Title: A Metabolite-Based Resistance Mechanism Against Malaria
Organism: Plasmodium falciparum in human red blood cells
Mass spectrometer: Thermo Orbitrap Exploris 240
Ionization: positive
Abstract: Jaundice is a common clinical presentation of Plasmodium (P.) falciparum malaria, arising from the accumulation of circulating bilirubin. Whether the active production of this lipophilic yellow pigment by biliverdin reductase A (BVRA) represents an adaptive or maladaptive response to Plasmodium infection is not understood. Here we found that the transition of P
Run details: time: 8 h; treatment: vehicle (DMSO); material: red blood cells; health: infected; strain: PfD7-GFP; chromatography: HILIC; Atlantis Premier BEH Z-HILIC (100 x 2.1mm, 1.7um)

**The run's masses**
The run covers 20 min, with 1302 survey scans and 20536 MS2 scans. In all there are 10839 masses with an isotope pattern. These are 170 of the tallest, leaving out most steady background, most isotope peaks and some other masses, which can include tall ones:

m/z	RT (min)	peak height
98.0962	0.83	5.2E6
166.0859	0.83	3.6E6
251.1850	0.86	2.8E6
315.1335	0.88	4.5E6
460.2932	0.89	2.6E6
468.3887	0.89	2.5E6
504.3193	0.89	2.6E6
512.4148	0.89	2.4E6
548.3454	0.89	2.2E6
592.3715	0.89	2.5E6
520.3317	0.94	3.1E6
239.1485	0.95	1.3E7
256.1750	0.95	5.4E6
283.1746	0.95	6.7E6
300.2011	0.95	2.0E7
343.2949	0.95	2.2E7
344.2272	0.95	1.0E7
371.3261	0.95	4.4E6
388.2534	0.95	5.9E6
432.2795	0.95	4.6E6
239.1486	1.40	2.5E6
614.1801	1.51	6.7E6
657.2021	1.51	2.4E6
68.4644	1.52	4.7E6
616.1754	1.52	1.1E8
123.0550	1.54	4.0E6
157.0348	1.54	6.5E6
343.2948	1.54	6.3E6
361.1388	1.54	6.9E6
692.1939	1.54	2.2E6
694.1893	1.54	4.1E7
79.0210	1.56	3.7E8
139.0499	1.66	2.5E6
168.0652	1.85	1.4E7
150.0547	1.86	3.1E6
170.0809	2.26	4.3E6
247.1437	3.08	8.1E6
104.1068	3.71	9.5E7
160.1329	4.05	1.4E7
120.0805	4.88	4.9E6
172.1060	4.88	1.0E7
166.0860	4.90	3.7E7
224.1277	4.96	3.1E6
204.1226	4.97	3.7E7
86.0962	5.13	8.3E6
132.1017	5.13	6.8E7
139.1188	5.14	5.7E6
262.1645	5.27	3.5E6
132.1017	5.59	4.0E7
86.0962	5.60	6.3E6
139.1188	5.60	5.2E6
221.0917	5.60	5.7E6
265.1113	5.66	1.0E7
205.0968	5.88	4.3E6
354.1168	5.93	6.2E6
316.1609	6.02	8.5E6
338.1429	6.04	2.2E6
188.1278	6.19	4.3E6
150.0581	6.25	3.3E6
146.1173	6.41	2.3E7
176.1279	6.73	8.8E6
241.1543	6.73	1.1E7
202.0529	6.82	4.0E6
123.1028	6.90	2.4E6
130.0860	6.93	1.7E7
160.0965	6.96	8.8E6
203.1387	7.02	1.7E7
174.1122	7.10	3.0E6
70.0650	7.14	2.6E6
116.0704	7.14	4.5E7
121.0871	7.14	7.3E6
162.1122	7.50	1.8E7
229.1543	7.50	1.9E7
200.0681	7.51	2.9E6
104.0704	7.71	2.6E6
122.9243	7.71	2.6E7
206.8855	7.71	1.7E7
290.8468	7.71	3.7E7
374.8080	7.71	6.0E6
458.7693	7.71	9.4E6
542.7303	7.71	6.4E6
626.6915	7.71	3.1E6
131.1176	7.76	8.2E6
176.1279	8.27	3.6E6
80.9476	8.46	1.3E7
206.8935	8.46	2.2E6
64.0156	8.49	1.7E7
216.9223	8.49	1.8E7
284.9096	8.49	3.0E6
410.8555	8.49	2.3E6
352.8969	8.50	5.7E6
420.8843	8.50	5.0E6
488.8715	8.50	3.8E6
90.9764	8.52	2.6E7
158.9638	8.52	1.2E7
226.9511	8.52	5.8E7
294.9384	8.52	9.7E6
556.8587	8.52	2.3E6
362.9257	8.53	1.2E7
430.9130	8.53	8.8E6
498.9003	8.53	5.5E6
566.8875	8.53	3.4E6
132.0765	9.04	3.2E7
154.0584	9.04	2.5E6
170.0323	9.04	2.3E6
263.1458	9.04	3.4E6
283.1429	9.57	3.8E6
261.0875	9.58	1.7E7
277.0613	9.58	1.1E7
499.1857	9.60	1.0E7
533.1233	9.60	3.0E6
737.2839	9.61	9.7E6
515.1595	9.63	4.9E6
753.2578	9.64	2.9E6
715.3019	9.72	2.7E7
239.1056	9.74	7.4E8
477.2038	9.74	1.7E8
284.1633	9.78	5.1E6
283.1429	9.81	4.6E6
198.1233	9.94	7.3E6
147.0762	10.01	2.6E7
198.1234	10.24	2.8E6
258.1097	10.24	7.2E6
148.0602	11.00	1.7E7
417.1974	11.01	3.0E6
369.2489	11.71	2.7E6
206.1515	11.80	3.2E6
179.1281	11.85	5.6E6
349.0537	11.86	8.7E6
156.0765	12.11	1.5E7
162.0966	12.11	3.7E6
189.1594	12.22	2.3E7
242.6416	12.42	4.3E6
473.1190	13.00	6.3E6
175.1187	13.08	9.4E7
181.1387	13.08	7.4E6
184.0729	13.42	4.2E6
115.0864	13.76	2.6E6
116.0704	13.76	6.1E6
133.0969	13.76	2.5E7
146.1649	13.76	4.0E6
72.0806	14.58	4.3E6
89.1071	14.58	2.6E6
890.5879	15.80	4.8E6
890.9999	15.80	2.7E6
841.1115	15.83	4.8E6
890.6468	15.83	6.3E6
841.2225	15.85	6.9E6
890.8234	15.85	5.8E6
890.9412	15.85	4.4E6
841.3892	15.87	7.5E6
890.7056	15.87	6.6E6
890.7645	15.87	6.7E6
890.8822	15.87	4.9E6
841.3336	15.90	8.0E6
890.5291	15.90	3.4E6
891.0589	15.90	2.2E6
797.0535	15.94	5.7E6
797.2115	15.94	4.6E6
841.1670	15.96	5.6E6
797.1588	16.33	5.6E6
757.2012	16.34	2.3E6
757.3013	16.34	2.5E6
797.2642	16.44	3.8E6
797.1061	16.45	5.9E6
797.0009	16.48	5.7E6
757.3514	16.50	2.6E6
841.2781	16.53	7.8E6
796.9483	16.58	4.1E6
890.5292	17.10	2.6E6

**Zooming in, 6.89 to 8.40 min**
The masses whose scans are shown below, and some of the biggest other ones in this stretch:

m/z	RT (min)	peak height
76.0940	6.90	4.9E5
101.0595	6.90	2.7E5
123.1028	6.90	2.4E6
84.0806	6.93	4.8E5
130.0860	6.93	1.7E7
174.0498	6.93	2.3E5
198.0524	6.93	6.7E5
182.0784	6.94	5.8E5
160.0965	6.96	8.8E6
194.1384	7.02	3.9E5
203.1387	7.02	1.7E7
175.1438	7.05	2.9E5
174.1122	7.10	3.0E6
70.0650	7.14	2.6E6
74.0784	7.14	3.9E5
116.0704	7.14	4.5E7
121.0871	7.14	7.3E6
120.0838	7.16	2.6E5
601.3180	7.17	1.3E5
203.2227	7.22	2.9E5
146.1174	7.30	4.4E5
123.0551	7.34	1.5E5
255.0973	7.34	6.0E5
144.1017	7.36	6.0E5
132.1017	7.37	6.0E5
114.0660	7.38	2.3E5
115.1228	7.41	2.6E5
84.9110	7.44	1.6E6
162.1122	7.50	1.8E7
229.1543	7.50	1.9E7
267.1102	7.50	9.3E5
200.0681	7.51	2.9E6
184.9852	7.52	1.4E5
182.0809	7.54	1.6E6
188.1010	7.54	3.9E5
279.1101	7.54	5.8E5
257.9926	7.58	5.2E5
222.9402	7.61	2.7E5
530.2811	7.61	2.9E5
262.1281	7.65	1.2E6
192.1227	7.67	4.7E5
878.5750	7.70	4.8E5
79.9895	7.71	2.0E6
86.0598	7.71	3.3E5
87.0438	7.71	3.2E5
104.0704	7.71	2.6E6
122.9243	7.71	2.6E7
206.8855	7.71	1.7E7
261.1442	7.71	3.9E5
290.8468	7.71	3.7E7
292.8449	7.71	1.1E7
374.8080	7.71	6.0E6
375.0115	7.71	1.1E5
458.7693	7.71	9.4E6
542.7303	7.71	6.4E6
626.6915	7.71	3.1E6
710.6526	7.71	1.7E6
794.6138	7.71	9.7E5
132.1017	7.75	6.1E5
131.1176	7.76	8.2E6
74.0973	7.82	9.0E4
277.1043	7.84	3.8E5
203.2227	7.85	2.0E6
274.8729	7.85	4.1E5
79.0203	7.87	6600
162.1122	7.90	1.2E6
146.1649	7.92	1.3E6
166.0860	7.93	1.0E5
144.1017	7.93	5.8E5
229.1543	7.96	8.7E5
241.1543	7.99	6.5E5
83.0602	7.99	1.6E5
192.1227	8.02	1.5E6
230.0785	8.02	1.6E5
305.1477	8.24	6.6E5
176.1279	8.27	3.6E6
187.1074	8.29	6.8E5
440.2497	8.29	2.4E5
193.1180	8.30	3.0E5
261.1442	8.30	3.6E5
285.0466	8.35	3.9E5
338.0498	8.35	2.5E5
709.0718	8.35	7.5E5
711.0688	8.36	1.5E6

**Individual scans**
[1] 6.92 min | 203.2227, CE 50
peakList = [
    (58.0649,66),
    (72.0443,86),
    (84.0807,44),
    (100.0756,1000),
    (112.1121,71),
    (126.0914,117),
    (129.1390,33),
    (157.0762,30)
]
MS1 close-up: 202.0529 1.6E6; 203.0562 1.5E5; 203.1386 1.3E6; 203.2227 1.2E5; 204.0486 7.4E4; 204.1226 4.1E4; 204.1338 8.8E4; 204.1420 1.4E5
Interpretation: Ion formula probably C10H27N4+. The spectrum may be mixed.

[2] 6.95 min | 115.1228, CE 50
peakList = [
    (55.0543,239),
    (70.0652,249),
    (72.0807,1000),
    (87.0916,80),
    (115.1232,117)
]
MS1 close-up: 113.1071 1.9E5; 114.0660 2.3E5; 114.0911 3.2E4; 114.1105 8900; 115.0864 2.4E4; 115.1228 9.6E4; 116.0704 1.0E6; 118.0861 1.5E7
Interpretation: Likely formula C6H14N2 ([M+H]+, ion C6H15N2+).
Assigned peaks: 115.1232: precursor; 87.0916: C4H11N2+ (C2H4 lost); 72.0807: C4H10N+ (C2H5N lost); 70.0652: C4H8N+ (C2H7N lost); 55.0543: C4H7+ (C2H8N2 lost)
Structure candidates for C6H14N2 [M+H]+, most likely first: 2,4,5-trimethylimidazolidine, CC1NC(C)C(C)N1 (5%); 2-methyl-1,3-diazepane, CC1NCCCCN1 (4%); N'-ethenylbutane-1,4-diamine, C=CNCCCCN (4%); 2-(aziridin-1-yl)-2-methylpropan-1-amine, CC(C)(CN)N1CC1 (3%); none of these (84%)

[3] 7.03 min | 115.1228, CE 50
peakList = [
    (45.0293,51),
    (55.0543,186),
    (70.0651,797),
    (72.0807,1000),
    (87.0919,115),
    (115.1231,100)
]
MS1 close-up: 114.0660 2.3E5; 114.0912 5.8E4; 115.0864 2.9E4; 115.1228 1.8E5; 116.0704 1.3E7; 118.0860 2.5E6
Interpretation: Likely formula C6H14N2 ([M+H]+, ion C6H15N2+).
Assigned peaks: 115.1231: precursor; 87.0919: C4H11N2+ (C2H4 lost); 72.0807: C4H10N+ (C2H5N lost); 70.0651: C4H8N+ (C2H7N lost); 55.0543: C4H7+ (C2H8N2 lost)
Structure candidates for C6H14N2 [M+H]+, most likely first: 2,4,5-trimethylimidazolidine, CC1NC(C)C(C)N1 (5%); 2-methyl-1,3-diazepane, CC1NCCCCN1 (4%); N'-ethenylbutane-1,4-diamine, C=CNCCCCN (4%); 2-(aziridin-1-yl)-2-methylpropan-1-amine, CC(C)(CN)N1CC1 (3%); none of these (84%)

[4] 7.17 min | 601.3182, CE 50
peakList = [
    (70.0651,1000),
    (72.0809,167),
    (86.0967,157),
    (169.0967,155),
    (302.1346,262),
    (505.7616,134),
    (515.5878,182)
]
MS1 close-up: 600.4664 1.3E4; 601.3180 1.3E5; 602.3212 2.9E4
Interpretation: Likely formula C26H44N6O10 ([M+H]+, ion C26H45N6O10+).
Assigned peaks: 302.1346: C12H20N3O6+; 169.0967: C8H13N2O2+; 86.0967: C5H12N+; 72.0809: C4H10N+; 70.0651: C4H8N+

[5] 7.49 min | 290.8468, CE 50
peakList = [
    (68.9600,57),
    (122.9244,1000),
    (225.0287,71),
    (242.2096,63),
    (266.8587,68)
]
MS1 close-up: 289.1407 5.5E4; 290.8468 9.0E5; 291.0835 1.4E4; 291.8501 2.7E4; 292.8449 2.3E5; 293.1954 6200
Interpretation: Likely inorganic or metal-containing ion.

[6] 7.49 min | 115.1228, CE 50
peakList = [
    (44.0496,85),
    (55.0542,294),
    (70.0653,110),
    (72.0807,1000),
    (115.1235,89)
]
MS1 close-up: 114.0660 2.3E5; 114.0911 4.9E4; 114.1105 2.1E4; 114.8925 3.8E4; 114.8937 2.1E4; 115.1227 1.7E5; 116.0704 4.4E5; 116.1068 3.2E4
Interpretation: Likely formula C6H14N2 ([M+H]+, ion C6H15N2+).
Assigned peaks: 115.1235: precursor; 72.0807: C4H10N+ (C2H5N lost); 70.0653: C4H8N+ (C2H7N lost); 55.0542: C4H7+ (C2H8N2 lost); 44.0496: C2H6N+ (C4H9N lost)
Structure candidates for C6H14N2 [M+H]+, most likely first: 2,4,5-trimethylimidazolidine, CC1NC(C)C(C)N1 (5%); 2-methyl-1,3-diazepane, CC1NCCCCN1 (4%); N'-ethenylbutane-1,4-diamine, C=CNCCCCN (4%); 2-(aziridin-1-yl)-2-methylpropan-1-amine, CC(C)(CN)N1CC1 (3%); none of these (84%)

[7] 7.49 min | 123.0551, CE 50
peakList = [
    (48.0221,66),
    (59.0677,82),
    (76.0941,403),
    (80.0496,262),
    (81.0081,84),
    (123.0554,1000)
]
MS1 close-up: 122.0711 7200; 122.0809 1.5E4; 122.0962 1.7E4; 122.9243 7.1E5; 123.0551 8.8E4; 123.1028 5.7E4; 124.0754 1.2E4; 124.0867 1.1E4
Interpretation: Likely formula C6H6N2O ([M+H]+, ion C6H7N2O+). The spectrum may be mixed.

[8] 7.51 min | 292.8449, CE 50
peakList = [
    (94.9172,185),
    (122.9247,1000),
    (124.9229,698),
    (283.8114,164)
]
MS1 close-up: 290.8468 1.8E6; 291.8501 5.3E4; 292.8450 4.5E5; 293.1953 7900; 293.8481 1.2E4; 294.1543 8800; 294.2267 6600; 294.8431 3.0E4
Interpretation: Likely inorganic or metal-containing ion. This scan alone may not settle the call.

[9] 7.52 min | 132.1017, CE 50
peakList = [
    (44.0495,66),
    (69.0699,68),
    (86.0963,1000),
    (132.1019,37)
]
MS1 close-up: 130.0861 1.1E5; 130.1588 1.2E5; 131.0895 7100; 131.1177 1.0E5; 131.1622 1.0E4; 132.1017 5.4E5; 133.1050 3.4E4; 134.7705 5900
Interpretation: [M+H]+ of C6H13NO2; probably Leucine, CC(C)CC(N)C(=O)O or a near isomer. Likely class: Carboxylic acids and derivatives.
Assigned peaks: 132.1019: precursor; 86.0963: C5H12N+ (CH2O2 lost); 69.0699: C5H9+ (CH5NO2 lost); 44.0495: C2H6N+ (C4H8O2 lost)

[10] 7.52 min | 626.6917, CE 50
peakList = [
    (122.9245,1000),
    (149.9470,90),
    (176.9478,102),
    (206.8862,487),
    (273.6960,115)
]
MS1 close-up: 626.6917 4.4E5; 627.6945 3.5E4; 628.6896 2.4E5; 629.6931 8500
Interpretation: Likely inorganic or metal-containing ion.

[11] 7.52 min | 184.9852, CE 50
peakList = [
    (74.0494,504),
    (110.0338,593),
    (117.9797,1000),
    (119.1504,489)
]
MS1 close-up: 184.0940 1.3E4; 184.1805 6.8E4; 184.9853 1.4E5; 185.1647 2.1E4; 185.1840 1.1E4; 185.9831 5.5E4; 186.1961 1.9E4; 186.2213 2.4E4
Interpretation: Likely inorganic or metal-containing ion. This scan alone may not settle the call.

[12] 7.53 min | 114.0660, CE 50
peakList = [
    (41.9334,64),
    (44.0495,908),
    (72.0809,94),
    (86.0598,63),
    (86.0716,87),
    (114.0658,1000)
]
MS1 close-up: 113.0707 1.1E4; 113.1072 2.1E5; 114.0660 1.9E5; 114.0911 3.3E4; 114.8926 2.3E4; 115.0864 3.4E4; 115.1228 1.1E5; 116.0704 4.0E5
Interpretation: [M+H]+ of C4H7N3O, probably Creatinine, CN1CC(=O)NC1=N. Likely class: Carboxylic acids and derivatives.
Assigned peaks: 114.0658: precursor; 86.0716: C3H8N3+ (CO lost); 44.0495: C2H6N+ (C2H2N2O lost)
Structure candidates for C4H7N3O [M+H]+, most likely first: Creatinine, CN1CC(=O)NC1=N (87%); none of these (13%)

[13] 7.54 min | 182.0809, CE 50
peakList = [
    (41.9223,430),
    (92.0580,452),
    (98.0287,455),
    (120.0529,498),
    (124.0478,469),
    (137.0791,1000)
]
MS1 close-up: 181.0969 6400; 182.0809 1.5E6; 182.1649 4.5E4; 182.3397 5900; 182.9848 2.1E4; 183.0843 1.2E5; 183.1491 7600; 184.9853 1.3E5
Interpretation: Ion formula C9H12NO3+; adduct and structure open. This scan alone may not settle the call. Much of the strong signal is not assigned to this ion.

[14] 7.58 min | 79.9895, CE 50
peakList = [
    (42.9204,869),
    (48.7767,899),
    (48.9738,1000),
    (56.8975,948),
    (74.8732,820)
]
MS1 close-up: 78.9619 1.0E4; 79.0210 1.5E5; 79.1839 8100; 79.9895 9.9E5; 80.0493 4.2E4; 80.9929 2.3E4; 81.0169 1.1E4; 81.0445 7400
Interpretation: Likely inorganic or metal-containing ion.

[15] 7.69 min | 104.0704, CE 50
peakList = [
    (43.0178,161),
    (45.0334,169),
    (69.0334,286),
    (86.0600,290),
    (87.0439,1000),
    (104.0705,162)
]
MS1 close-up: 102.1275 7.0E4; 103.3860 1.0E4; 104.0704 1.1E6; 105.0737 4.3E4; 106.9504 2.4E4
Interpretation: [M+H]+ of gamma-Aminobutyric acid (C4H9NO2); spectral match. NCCCC(=O)O. Class: Carboxylic acids and derivatives.
Assigned peaks: 104.0705: precursor; 87.0439: C4H7O2+ (NH3 lost); 86.0600: C4H8NO+ (H2O lost); 69.0334: C4H5O+ (H2O + NH3 lost); 45.0334: C2H5O+ (C2H5NO lost); 43.0178: C2H3O+ (C2H7NO lost)

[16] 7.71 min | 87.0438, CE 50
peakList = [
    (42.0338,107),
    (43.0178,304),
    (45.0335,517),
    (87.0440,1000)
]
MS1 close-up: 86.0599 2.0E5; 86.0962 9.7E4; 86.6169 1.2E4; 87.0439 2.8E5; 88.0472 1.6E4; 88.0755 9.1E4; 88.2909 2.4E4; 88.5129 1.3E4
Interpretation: Appears at about the same time as scan 15, and the two masses fit one molecule, C4H9NO2, as [M+H]+ there and [M+H-NH3]+ here. That would make the ion C4H7O2+.
Assigned peaks: 87.0440: precursor; 45.0335: C2H5O+ (C2H2O lost); 43.0178: C2H3O+ (C2H4O lost)

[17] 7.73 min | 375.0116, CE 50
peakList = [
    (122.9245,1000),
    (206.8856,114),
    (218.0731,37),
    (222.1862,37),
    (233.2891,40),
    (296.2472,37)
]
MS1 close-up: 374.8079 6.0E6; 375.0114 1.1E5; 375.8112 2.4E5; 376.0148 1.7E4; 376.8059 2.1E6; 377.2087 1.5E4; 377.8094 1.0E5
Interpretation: Likely inorganic or metal-containing ion. The spectrum may be mixed.

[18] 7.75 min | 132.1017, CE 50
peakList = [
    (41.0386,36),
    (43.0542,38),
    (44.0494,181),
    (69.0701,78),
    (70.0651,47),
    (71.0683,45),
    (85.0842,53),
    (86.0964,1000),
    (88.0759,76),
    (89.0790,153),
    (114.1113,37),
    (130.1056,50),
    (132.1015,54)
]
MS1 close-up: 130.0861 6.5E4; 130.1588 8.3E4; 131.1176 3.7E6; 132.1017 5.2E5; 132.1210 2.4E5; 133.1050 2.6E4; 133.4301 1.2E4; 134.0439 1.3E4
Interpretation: C6H13NO2, [M+H]+: Leucine or an isomer (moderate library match). CC(C)CC(N)C(=O)O Could also be Norleucine (CCCCC(N)C(=O)O). Class: Organic acids and derivatives / Carboxylic acids and derivatives.
Assigned peaks: 132.1015: precursor; 86.0964: C5H12N+ (CH2O2 lost); 69.0701: C5H9+ (CH5NO2 lost); 44.0494: C2H6N+ (C4H8O2 lost); 43.0542: C3H7+ (C3H7NO2 lost); 41.0386: C3H5+ (C3H9NO2 lost)

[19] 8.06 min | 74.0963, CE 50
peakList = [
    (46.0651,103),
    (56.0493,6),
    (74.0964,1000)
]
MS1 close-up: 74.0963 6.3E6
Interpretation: Ion formula C4H12N+; adduct and structure open. Likely class: Organonitrogen compounds.
Assigned peaks: 74.0964: precursor; 46.0651: C2H8N+ (C2H4 lost)

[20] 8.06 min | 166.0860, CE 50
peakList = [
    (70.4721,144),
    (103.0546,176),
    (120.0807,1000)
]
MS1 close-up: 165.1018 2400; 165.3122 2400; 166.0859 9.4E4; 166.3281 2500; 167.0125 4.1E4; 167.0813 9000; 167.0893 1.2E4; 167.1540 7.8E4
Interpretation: Likely formula C9H11NO2 ([M+H]+, ion C9H12NO2+). This scan alone may not settle the call.
Assigned peaks: 120.0807: C8H10N+ (CH2O2 lost); 103.0546: C8H7+ (CH5NO2 lost)
Structure candidates for C9H11NO2 [M+H]+, most likely first: Phenylalanine, NC(Cc1ccccc1)C(=O)O (30%); none of these (70%)

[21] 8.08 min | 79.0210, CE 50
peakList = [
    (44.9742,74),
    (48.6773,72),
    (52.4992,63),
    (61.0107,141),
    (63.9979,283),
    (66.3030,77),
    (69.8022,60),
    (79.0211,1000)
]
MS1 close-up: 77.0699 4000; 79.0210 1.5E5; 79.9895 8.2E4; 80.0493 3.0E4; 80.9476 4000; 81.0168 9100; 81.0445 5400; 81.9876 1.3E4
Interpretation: [M+H]+ of C2H6OS; a weak lead is Dimethyl sulfoxide, C[S+](C)[O-] or something close to it.
Assigned peaks: 79.0211: precursor; 61.0107: C2H5S+ (H2O lost)
Structure candidates for C2H6OS [M+H]+, most likely first: Dimethyl sulfoxide, C[S+](C)[O-] (34%); 2-Mercaptoethanol, OCCS (15%); CC[SH]=O (4%); none of these (47%)

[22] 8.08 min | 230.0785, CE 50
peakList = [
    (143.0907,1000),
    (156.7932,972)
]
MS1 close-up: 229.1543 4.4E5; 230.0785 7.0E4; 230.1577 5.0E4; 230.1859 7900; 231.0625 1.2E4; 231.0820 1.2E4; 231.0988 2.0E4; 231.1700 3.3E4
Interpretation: Ion formula C8H17KNO4+; adduct and structure open. This ion alone may not settle the call. Much of the strong signal is not assigned to this ion.

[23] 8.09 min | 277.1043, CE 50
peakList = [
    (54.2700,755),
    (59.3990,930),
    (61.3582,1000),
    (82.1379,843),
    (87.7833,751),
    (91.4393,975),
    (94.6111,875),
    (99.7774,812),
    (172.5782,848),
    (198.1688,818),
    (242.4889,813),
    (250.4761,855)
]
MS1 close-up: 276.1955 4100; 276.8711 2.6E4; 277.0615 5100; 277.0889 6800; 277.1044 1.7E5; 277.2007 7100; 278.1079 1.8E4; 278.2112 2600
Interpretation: Ion formula C10H22KO6+; adduct and structure open. This ion alone may not settle the call. Much of the strong signal is not assigned to this ion.

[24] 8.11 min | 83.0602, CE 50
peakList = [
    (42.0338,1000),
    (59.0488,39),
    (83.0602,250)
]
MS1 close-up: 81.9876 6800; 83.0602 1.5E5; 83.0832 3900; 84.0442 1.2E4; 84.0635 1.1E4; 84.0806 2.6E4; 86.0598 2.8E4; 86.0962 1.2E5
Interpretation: Ion formula C4H7N2+; adduct and structure open.
Assigned peaks: 83.0602: precursor; 42.0338: C2H4N+ (C2H3N lost)

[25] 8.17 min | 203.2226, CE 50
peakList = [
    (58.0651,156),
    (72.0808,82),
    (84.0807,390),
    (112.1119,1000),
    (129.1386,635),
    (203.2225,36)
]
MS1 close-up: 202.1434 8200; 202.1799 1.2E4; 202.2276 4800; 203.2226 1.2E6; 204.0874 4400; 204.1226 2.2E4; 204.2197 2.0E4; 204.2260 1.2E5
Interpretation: Spermine, C10H26N4, [M+H]+, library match (level 2). SMILES C(CCN)NCCCCNCCCN.
Assigned peaks: 203.2225: precursor; 129.1386: C7H17N2+ (*CCCCNCCCN); 84.0807: C5H10N+; 72.0808: C4H10N+ (C6H17N3 lost); 58.0651: C3H8N+ (C7H19N3 lost)

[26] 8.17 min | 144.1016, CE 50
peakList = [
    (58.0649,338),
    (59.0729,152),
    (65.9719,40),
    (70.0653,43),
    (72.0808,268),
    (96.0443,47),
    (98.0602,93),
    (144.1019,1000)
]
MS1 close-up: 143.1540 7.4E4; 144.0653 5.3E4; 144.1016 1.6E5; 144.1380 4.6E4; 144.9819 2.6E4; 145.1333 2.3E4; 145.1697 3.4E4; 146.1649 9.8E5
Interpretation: Ion formula C7H14NO2+; adduct and structure open.
Assigned peaks: 144.1019: precursor; 98.0602: C5H8NO+ (C2H6O lost); 96.0443: C5H6NO+; 72.0808: C4H10N+ (C3H4O2 lost); 70.0653: C4H8N+ (C3H6O2 lost); 58.0649: C3H8N+ (C4H6O2 lost)

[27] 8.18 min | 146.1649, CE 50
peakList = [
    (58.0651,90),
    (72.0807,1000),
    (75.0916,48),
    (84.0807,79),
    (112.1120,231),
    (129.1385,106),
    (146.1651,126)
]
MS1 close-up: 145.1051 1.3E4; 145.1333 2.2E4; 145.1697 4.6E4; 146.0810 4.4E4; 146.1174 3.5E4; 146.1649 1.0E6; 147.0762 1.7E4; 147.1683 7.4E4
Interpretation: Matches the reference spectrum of spermidine. Formula C7H19N3, ion [M+H]+, structure NCCCCNCCCN.
Assigned peaks: 146.1651: precursor; 129.1385: C7H17N2+ (NH3 lost); 75.0916: C3H11N2+ (C4H9N lost); 72.0807: C4H10N+ (*CCCCN); 58.0651: C3H8N+ (C4H12N2 lost)

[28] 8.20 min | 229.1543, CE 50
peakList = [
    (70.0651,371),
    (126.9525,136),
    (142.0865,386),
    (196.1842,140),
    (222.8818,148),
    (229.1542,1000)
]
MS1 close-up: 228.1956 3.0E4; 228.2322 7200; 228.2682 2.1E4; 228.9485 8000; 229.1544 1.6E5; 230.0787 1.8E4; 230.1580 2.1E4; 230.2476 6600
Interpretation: Ion formula C11H21N2O3+; adduct and structure open. Likely class: Carboxylic acids and derivatives.
Assigned peaks: 229.1542: precursor; 142.0865: C7H12NO2+ (C4H9NO lost); 70.0651: C4H8N+ (C7H13NO3 lost)

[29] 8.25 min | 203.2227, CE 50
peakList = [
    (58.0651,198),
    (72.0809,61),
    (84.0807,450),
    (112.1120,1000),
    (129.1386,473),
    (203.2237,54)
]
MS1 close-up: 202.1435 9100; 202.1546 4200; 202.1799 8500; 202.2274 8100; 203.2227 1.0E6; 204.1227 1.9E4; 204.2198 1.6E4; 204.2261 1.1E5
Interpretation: Spermine, C10H26N4, [M+H]+, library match (level 2). SMILES NCCCNCCCCNCCCN. Compound class: Organonitrogen compounds.
Assigned peaks: 203.2237: precursor; 129.1386: C7H17N2+ (*CCCCNCCCN); 84.0807: C5H10N+; 72.0809: C4H10N+ (C6H17N3 lost); 58.0651: C3H8N+ (C7H19N3 lost)

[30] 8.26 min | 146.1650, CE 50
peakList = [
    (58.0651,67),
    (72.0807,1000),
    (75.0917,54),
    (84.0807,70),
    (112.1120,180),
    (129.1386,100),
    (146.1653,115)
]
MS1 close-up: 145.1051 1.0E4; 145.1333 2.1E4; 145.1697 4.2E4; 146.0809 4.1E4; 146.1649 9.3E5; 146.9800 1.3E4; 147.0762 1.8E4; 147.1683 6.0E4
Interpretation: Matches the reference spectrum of spermidine. Formula C7H19N3, ion [M+H]+, structure NCCCCNCCCN. (Organonitrogen compounds).
Assigned peaks: 146.1653: precursor; 129.1386: C7H17N2+ (NH3 lost); 75.0917: C3H11N2+ (C4H9N lost); 72.0807: C4H10N+ (*CCCCN); 58.0651: C3H8N+ (C4H12N2 lost)

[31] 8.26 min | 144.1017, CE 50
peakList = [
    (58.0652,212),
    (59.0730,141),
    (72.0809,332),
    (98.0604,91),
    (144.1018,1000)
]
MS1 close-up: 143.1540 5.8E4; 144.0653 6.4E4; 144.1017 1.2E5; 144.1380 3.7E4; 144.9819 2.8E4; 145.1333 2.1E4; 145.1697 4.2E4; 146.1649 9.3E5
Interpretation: Ion formula C7H14NO2+; adduct and structure open.
Assigned peaks: 144.1018: precursor; 98.0604: C5H8NO+ (C2H6O lost); 72.0809: C4H10N+ (C3H4O2 lost); 58.0652: C3H8N+ (C4H6O2 lost)
Structure candidates for C7H14NO2 [M]+, most likely first: trimethyl-(2-oxooxolan-3-yl)azanium, C[N+](C)(C)C1CCOC1=O (8%); trimethyl(prop-2-enoyloxymethyl)azanium, C=CC(=O)OC[N+](C)(C)C (4%); (2-ethenoxy-2-oxoethyl)-trimethylazanium, C=COC(=O)C[N+](C)(C)C (4%); none of these (84%)

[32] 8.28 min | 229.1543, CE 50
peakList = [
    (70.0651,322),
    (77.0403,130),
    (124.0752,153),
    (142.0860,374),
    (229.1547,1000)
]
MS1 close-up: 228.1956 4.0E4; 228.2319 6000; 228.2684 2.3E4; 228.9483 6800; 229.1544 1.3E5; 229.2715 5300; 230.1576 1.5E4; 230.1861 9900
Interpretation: Ion formula C11H21N2O3+; adduct and structure open. Likely class: Carboxylic acids and derivatives.
Assigned peaks: 229.1547: precursor; 142.0860: C7H12NO2+ (C4H9NO lost); 124.0752: C7H10NO+ (C4H11NO2 lost); 70.0651: C4H8N+ (C7H13NO3 lost)

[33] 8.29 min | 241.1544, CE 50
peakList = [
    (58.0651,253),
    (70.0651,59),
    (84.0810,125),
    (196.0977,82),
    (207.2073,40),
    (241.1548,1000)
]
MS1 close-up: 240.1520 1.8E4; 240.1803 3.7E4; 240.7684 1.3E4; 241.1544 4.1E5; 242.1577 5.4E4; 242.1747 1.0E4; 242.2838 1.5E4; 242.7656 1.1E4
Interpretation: Ion formula C12H21N2O3+; adduct and structure open. Likely class: Carboxylic acids and derivatives.
Assigned peaks: 241.1548: precursor; 84.0810: C5H10N+ (C7H11NO3 lost); 70.0651: C4H8N+ (C8H13NO3 lost); 58.0651: C3H8N+ (C9H13NO3 lost)

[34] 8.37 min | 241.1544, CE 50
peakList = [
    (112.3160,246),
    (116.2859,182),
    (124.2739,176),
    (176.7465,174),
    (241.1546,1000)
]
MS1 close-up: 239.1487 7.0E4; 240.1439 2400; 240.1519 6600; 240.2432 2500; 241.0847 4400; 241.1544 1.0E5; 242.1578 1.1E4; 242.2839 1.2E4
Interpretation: Ion formula probably C12H21N2O3+. This scan alone may not settle the call.

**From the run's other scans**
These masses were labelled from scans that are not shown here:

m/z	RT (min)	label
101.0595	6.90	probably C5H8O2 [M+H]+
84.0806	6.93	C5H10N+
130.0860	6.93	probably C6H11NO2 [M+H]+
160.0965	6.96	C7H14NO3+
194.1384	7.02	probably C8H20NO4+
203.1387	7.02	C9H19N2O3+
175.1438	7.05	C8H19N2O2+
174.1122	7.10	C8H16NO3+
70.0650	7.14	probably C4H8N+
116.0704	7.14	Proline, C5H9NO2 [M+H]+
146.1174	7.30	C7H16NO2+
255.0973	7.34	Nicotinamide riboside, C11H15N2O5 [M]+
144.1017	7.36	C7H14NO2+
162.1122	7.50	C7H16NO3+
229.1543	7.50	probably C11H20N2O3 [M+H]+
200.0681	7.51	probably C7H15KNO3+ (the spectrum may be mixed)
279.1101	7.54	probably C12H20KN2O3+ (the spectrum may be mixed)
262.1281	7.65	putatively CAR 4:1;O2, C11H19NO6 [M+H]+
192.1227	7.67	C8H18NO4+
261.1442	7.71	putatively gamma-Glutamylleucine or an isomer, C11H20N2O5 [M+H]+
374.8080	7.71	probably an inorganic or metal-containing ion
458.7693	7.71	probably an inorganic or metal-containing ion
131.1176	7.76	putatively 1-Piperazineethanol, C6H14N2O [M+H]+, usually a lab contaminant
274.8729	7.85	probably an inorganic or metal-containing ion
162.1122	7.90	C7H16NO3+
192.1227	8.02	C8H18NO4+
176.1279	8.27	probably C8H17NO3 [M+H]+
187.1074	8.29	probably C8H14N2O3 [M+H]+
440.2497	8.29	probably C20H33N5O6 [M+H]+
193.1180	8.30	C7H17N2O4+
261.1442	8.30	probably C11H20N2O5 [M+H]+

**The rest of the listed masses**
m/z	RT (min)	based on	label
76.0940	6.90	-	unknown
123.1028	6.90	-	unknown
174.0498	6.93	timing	probably [M+2Na-H]+ of the molecule that gives 130.0860 (C6H11NO2)
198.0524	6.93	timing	probably [M+K]+ of the molecule that gives 160.0965 (C7H13NO3)
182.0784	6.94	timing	probably [M+Na]+ of the molecule that gives 160.0965 (C7H13NO3)
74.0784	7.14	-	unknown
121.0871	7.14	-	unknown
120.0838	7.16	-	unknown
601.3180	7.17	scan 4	probably C26H44N6O10 [M+H]+
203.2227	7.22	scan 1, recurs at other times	tentatively C10H27N4+ (the spectrum may be mixed) (perhaps background, or a peak's tail)
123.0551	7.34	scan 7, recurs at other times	probably C6H6N2O [M+H]+ (the spectrum may be mixed) (perhaps background, or a peak's tail)
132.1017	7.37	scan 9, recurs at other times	likely Leucine or an isomer, C6H13NO2 [M+H]+ (perhaps background, or a peak's tail)
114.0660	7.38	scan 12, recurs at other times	likely Creatinine, C4H7N3O [M+H]+ (perhaps background, or a peak's tail)
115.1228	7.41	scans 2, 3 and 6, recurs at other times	probably C6H14N2 [M+H]+ (perhaps background, or a peak's tail)
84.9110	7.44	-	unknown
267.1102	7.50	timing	probably [M+K]+ of the molecule that gives 229.1543 (C11H20N2O3)
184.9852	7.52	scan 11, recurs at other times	probably an inorganic or metal-containing ion (perhaps background, or a peak's tail)
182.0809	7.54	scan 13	probably C9H12NO3+ (the spectrum may be mixed)
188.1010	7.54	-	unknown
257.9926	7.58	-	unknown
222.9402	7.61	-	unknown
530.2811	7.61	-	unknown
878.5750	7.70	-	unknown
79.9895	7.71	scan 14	probably an inorganic or metal-containing ion
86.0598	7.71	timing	probably [M+H-H2O]+ of the molecule that gives 104.0704 (putatively gamma-Aminobutyric acid)
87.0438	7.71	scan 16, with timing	probably [M+H-NH3]+ of the molecule that gives 104.0704 (putatively gamma-Aminobutyric acid)
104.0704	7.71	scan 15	putatively gamma-Aminobutyric acid, C4H9NO2 [M+H]+
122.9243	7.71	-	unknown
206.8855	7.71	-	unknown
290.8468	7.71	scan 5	probably an inorganic or metal-containing ion
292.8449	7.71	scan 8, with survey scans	probably an isotope peak of 290.8468
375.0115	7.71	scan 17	probably an inorganic or metal-containing ion
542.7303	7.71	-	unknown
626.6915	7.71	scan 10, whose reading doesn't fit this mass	unknown
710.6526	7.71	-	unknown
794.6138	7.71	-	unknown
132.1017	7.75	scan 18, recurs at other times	tentatively Leucine or an isomer, C6H13NO2 [M+H]+ (perhaps background, or a peak's tail)
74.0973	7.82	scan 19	C4H12N+
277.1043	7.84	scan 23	probably C10H22KO6+ (the spectrum may be mixed)
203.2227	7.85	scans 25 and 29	putatively Spermine, C10H26N4 [M+H]+
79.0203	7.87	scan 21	tentatively Dimethyl sulfoxide or an isomer, C2H6OS [M+H]+, usually a lab contaminant
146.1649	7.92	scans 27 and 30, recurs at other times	putatively spermidine, C7H19N3 [M+H]+ (perhaps background, or a peak's tail)
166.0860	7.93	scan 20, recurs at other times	probably C9H11NO2 [M+H]+ (perhaps background, or a peak's tail)
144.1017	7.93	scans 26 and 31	C7H14NO2+
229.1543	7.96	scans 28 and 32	C11H21N2O3+
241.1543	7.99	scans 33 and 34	C12H21N2O3+
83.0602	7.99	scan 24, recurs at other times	C4H7N2+ (perhaps background, or a peak's tail)
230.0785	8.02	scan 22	probably C8H17KNO4+ (the spectrum may be mixed)
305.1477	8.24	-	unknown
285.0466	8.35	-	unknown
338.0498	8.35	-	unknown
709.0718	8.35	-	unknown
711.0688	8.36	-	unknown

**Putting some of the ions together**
- At 6.93 min, 2 masses probably come from one molecule, C6H11NO2: 130.0860 [M+H]+ and 174.0498 [M+2Na-H]+.
- At 6.96 min, 3 masses probably come from one molecule, C7H13NO3: 160.0965 [M+H]+, 182.0784 [M+Na]+ and 198.0524 [M+K]+.
- At 7.50 min, 2 masses probably come from one molecule, C11H20N2O3: 229.1543 [M+H]+ and 267.1102 [M+K]+.
- At 7.71 min, 3 masses probably come from one molecule, putatively gamma-Aminobutyric acid (C4H9NO2): 104.0704 [M+H]+, 86.0598 [M+H-H2O]+ and 87.0438 [M+H-NH3]+.